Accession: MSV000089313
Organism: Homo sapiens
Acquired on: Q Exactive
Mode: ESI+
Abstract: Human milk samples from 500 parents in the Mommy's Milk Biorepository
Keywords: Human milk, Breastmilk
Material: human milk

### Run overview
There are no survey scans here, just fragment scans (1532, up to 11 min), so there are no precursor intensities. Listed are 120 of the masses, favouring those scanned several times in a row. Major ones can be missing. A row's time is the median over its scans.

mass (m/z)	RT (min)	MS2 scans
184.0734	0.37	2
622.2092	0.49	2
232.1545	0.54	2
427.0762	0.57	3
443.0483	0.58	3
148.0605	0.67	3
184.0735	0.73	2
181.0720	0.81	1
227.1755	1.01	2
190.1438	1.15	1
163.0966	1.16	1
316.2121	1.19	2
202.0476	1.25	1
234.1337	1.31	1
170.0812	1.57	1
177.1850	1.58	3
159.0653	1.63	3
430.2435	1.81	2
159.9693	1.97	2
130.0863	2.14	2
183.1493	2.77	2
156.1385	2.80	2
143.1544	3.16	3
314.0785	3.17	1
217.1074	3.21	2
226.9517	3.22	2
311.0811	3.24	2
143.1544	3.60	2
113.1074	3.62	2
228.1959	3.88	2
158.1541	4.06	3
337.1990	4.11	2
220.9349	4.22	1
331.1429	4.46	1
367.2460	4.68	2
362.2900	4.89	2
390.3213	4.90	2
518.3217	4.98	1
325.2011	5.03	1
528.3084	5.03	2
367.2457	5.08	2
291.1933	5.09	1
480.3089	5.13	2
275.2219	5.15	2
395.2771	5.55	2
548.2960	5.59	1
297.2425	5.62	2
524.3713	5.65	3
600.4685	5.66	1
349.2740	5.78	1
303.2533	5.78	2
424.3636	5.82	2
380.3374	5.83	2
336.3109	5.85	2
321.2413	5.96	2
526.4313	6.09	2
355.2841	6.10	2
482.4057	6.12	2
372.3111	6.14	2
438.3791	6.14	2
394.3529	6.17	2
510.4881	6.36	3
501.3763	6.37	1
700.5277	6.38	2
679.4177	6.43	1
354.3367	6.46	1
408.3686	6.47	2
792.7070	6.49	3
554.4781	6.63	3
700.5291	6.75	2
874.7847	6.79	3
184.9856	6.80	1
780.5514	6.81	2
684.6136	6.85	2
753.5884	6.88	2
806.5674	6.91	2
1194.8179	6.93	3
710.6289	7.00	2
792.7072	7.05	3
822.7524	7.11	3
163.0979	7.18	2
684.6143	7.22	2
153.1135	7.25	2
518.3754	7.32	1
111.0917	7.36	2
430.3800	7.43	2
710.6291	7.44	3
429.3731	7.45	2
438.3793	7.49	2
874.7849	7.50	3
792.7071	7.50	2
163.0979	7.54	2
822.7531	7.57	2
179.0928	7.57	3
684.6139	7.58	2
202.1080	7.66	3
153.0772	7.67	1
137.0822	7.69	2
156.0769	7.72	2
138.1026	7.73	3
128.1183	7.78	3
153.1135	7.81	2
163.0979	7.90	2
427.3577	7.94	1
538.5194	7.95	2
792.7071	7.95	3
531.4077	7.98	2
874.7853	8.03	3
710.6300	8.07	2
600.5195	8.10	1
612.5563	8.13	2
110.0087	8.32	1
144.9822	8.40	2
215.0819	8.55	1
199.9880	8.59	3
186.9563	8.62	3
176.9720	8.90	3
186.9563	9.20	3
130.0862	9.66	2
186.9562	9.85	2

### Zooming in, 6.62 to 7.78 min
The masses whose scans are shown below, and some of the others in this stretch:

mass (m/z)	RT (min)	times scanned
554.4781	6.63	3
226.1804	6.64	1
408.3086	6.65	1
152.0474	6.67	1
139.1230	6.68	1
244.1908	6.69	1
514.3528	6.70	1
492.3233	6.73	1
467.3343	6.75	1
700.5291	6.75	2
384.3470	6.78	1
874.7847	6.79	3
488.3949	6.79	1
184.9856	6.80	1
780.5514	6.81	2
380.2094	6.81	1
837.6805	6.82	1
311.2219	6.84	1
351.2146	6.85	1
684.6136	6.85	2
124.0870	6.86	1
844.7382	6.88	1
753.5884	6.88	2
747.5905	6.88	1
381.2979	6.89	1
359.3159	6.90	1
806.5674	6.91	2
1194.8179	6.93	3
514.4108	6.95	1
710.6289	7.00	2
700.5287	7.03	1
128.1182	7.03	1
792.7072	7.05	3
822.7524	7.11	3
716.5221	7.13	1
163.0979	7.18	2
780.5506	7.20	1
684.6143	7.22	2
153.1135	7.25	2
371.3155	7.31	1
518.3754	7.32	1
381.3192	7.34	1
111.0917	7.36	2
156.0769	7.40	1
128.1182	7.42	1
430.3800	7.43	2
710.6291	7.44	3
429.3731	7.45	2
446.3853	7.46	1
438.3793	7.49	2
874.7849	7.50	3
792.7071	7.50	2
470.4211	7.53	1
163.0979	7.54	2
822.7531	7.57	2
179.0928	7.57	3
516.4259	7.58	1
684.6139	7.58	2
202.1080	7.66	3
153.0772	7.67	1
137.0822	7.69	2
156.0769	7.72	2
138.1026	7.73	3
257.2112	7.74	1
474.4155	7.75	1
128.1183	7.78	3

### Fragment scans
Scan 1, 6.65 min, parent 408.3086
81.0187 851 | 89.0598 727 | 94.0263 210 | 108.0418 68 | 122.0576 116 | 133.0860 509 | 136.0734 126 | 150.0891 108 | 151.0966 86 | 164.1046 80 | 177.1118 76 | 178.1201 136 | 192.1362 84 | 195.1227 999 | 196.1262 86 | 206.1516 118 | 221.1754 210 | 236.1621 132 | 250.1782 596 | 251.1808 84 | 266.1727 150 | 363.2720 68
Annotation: Best ion formula, uncertain: C22H43NNaO4+. (p = 0.67)

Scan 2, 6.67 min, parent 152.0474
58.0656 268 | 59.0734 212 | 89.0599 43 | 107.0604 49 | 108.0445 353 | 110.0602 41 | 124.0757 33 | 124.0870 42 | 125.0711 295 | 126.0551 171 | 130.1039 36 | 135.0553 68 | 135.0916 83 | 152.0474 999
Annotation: Best ion formula, uncertain: C6H11KNO+. This ion alone may not settle the call.

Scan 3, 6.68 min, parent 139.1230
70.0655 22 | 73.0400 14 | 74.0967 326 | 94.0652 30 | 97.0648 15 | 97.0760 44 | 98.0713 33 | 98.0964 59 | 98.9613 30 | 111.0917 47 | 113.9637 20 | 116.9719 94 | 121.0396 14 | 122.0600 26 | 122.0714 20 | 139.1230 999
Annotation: Mass differences fit C2H4 to 111.0917, C3H6 to 97.0760. Best ion formula, uncertain: C8H15N2+. (p = 0.74)

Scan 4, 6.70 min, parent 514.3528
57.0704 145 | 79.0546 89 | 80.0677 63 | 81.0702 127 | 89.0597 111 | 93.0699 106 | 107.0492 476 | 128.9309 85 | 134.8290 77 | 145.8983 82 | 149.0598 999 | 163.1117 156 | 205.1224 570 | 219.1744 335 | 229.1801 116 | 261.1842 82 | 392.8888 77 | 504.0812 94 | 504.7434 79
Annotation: Ion C31H48NO5+, likely [M+NH4]+ of C31H44O5; structure open. (p = 0.84).
Possible structures for C31H44O5 [M+NH4]+ (probability): Cc1cc(CCC(=O)O)cc(C(C)(C)C)c1OC(=O)CCc1cc(C(C)(C)C)c(O)c(C(C)(C)C)c1 (14%); other (86%)

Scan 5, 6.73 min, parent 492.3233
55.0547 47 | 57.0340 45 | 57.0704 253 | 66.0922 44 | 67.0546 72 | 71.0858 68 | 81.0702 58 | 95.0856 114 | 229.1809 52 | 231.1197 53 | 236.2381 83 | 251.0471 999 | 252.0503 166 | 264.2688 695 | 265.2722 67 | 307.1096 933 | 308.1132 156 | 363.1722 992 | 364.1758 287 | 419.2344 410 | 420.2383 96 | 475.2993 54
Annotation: Composition C28H47NO4P+; not identified further. (p = 0.98) Likely class: Organic phosphoric acids and derivatives.

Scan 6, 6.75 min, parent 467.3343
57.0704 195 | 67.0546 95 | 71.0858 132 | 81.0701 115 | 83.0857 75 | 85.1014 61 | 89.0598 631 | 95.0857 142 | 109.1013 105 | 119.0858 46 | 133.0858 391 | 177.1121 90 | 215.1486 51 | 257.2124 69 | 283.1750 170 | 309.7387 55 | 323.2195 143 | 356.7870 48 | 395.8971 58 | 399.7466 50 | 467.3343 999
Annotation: Low-mass fragments fit 133.0858 C6H13O3+, 95.0857 C7H11+, 89.0598 C4H9O2+, 71.0858 C5H11+, 57.0704 C4H9+. Often a marker: 133.0858 (polyethylene glycol unit), 89.0598 (polyethylene glycol unit); isomers are possible. Formula candidates: C25H48NaO6+, score 0.10.

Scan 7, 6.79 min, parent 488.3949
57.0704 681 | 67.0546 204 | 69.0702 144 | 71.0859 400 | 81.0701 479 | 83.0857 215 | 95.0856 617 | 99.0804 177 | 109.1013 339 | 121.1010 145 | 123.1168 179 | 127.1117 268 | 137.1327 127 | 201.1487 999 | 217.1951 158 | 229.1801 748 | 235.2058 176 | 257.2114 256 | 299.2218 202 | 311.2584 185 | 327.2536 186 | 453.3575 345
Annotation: Mass differences fit H2O + NH3 to 453.3575. Best ion formula, uncertain: C27H54NO6+.

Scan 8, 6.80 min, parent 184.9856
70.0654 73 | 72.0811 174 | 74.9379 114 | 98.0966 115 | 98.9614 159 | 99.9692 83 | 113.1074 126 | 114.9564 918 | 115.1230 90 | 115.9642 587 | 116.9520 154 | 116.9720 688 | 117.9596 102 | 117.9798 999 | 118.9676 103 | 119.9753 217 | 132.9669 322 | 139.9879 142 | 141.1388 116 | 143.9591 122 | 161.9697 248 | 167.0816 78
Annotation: Reads as inorganic or metal-containing ion. This scan alone may not settle the call. (p = 0.78)

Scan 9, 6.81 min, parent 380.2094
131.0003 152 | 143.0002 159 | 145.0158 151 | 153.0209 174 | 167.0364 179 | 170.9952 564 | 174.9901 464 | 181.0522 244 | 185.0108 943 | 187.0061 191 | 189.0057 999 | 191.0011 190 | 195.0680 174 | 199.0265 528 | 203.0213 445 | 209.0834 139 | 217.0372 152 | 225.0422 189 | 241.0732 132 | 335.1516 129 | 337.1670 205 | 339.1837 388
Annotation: Reads as metal adduct ion. This scan alone may not settle the call. (p = 0.85)

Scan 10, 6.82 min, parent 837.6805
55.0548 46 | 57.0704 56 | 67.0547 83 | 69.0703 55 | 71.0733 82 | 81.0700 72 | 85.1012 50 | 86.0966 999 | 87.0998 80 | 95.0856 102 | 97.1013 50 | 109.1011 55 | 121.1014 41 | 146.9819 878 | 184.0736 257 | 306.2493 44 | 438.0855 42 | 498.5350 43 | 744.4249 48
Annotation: Low-mass fragments fit 95.0856 C7H11+, 86.0966 C5H12N+, 81.0700 C6H9+, 67.0547 C5H7+, 57.0704 C4H9+.

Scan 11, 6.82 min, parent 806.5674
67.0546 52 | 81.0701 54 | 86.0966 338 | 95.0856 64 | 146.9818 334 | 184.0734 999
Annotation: Best ion formula, uncertain: C44H82NNaO8P+. (p = 0.60) Likely class: Glycerophospholipids.

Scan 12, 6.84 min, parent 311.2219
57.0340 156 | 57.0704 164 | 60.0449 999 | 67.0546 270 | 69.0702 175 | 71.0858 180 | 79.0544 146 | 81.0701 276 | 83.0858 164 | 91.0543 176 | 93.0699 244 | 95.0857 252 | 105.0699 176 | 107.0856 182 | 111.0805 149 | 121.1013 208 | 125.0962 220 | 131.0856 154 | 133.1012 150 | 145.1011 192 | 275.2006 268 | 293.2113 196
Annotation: Mass differences fit H2O to 293.2113, 2 H2O to 275.2006. Composition C18H31O4+; not identified further. (p = 1.00)

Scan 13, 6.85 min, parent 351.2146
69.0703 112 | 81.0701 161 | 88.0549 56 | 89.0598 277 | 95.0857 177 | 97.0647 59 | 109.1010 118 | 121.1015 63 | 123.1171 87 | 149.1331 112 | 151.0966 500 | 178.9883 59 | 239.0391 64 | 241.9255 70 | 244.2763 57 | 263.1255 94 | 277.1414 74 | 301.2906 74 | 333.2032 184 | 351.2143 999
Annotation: Mass differences fit H2O to 333.2032. Best ion formula, uncertain: C18H32NaO5+. This spectrum alone may not be enough to confirm it. (p = 0.58)

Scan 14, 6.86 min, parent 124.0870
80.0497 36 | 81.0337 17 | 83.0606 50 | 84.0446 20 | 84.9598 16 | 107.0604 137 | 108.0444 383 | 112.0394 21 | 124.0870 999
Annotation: Mass differences fit NH3 to 107.0604. Ion C6H10N3+, likely [M+H]+ of C6H9N3; structure open.

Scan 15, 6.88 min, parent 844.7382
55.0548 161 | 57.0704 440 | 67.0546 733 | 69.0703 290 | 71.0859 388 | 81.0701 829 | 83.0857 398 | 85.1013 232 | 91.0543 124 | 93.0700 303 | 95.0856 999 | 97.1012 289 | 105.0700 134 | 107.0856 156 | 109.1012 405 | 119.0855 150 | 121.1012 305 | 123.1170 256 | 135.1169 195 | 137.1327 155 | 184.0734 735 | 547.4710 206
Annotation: Low-mass fragments fit 109.1012 C8H13+, 95.0856 C7H11+, 83.0857 C6H11+, 81.0701 C6H9+, 67.0546 C5H7+.

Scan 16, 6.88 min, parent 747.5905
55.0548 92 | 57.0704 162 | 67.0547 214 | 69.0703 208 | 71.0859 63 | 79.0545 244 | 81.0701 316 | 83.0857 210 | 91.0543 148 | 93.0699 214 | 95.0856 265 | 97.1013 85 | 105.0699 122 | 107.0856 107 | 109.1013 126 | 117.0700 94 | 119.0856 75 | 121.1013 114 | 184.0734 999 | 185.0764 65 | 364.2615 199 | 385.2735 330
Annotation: Low-mass fragments fit 95.0856 C7H11+, 93.0699 C7H9+, 81.0701 C6H9+, 79.0545 C6H7+, 67.0547 C5H7+. Formula candidates: C42H84O8P+, score 0.78. Top candidate: [M+H]+ of C42H83O8P.

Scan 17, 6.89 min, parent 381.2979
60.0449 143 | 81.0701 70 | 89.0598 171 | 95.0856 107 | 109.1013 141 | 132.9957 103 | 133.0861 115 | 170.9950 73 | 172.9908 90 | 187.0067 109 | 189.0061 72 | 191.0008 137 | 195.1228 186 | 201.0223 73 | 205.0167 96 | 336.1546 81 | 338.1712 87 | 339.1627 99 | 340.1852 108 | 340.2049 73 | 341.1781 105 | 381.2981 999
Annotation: Composition C21H42NaO4+; not identified further. This ion alone may not settle the call.

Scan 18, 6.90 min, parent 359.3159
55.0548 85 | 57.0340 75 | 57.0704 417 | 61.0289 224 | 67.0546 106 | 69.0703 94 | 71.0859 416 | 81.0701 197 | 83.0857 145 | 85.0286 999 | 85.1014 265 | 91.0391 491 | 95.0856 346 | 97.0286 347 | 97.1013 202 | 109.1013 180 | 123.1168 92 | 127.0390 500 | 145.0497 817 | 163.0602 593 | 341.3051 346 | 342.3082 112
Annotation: Mass differences fit H2O to 341.3051. Low-mass fragments fit 145.0497 C6H9O4+, 127.0390 C6H7O3+, 91.0391 C3H7O3+, 85.0286 C4H5O2+, 57.0704 C4H9+.

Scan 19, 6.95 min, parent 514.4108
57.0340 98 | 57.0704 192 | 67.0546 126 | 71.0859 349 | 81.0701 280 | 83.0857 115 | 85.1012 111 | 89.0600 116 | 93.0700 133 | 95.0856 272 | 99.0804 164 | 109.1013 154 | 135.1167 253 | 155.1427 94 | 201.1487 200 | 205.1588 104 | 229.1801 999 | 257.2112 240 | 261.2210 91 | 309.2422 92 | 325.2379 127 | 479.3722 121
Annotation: Composition C29H56NO6+; not identified further. (p = 1.00) Likely class: Glycerolipids.

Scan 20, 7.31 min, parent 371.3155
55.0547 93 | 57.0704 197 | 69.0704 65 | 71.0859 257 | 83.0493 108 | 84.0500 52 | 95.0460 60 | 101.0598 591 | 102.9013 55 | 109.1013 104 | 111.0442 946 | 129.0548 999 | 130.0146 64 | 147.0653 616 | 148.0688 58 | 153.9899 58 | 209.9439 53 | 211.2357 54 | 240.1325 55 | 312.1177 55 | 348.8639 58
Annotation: Neutral formula C22H42O4 ([M+H]+); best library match Di(2-ethylhexyl) adipate, SMILES CCCCC(CC)COC(=O)CCCCC(=O)OCC(CC)CCCC. Belongs to Lipids and lipid-like molecules / Fatty Acyls.

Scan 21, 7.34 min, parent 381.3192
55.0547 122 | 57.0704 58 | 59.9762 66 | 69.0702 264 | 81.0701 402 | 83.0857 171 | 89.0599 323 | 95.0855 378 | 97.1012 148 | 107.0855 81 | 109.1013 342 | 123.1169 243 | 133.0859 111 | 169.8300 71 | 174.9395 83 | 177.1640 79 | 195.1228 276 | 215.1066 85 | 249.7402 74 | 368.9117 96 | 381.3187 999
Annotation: Low-mass fragments fit 109.1013 C8H13+, 95.0855 C7H11+, 89.0599 C4H9O2+, 81.0701 C6H9+, 69.0702 C5H9+. Often a marker: 89.0599 (polyethylene glycol unit); isomers are possible.

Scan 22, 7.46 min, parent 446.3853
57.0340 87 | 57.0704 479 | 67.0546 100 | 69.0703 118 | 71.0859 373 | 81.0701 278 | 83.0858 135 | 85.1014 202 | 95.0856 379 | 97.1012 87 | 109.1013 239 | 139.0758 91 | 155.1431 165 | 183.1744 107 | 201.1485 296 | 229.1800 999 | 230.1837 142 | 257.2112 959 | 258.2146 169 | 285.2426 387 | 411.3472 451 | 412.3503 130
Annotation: Ion C25H52NO5+, likely [M+NH4]+ of C25H48O5; structure open. (p = 0.97) Likely class: Glycerolipids.

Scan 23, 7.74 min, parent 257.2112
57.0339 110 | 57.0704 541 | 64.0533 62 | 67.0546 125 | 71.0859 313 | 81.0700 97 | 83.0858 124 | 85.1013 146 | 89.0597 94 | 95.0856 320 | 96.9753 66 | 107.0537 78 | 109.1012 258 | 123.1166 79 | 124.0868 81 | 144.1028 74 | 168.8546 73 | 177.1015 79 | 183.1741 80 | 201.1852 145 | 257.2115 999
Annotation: Composition C15H29O3+; not identified further. (p = 1.00) Likely class: Glycerolipids. May be an in-source fragment.

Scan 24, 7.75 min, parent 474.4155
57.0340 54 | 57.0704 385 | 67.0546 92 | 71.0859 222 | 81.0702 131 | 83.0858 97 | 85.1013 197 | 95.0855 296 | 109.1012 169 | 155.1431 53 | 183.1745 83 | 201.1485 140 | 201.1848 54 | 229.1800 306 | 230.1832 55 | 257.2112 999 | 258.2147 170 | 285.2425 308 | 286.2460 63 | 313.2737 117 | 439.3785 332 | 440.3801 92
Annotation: [M+NH4]+ of DG 12:0_12:0, C27H52O5 (rule-based lipid annotation).

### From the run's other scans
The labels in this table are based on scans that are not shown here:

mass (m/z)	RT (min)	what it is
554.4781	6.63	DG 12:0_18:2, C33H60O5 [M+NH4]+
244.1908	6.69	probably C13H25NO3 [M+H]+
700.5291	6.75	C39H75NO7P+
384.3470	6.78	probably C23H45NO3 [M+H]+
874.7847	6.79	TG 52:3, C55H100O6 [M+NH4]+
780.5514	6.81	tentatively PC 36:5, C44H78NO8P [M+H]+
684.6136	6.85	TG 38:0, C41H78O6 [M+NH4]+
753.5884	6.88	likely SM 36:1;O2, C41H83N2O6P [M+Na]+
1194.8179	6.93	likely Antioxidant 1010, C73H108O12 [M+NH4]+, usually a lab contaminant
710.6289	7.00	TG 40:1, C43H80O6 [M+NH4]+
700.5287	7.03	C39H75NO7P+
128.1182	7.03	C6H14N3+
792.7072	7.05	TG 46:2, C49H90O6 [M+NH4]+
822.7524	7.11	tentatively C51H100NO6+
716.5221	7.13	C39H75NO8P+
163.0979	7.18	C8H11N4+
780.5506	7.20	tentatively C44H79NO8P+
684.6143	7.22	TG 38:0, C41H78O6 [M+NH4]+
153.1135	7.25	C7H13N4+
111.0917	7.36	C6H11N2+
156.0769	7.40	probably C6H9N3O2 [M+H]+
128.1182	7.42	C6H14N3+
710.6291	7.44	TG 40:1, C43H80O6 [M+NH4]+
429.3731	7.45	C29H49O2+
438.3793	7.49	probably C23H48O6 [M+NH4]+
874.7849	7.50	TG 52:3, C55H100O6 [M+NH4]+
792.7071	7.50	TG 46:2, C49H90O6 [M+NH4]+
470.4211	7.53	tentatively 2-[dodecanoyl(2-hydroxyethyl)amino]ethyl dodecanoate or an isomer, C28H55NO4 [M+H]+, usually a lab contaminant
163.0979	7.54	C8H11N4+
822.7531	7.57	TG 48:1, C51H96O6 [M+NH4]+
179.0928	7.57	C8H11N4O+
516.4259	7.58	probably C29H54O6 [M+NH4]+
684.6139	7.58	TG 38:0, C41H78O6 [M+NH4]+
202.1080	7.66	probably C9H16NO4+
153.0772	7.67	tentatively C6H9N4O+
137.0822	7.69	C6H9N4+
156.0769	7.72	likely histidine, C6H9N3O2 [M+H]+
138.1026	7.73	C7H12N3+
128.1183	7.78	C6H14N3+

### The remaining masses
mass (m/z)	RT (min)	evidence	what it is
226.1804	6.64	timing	probably [M+H-H2O]+ of the molecule that gives 244.1908 (C13H25NO3)
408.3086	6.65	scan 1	tentatively C22H43NNaO4+
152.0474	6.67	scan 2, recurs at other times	tentatively C6H11KNO+ (perhaps background, or a peak's tail)
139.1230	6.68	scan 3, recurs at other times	tentatively C8H15N2+ (perhaps background, or a peak's tail)
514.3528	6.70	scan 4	probably C31H44O5 [M+NH4]+
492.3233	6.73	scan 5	C28H47NO4P+
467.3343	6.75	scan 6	unknown
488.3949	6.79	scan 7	tentatively C27H54NO6+
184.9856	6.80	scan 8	probably an inorganic or metal-containing ion
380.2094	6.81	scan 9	probably a metal adduct ion
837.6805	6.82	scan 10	unknown
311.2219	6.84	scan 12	C18H31O4+
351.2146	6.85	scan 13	tentatively C18H32NaO5+
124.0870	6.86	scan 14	probably C6H9N3 [M+H]+
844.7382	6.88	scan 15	unknown
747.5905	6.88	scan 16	unknown
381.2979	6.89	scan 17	probably C21H42NaO4+
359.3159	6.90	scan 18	unknown
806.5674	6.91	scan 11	tentatively C44H82NNaO8P+
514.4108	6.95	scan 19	C29H56NO6+
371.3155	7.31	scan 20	putatively Di(2-ethylhexyl) adipate, C22H42O4 [M+H]+, usually a lab contaminant
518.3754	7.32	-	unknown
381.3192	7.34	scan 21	unknown
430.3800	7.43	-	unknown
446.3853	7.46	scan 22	probably C25H48O5 [M+NH4]+
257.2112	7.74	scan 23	C15H29O3+
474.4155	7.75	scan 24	DG 12:0_12:0, C27H52O5 [M+NH4]+

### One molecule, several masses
- At 6.69 min, 2 masses probably come from one molecule, C13H25NO3: 244.1908 [M+H]+ and 226.1804 [M+H-H2O]+.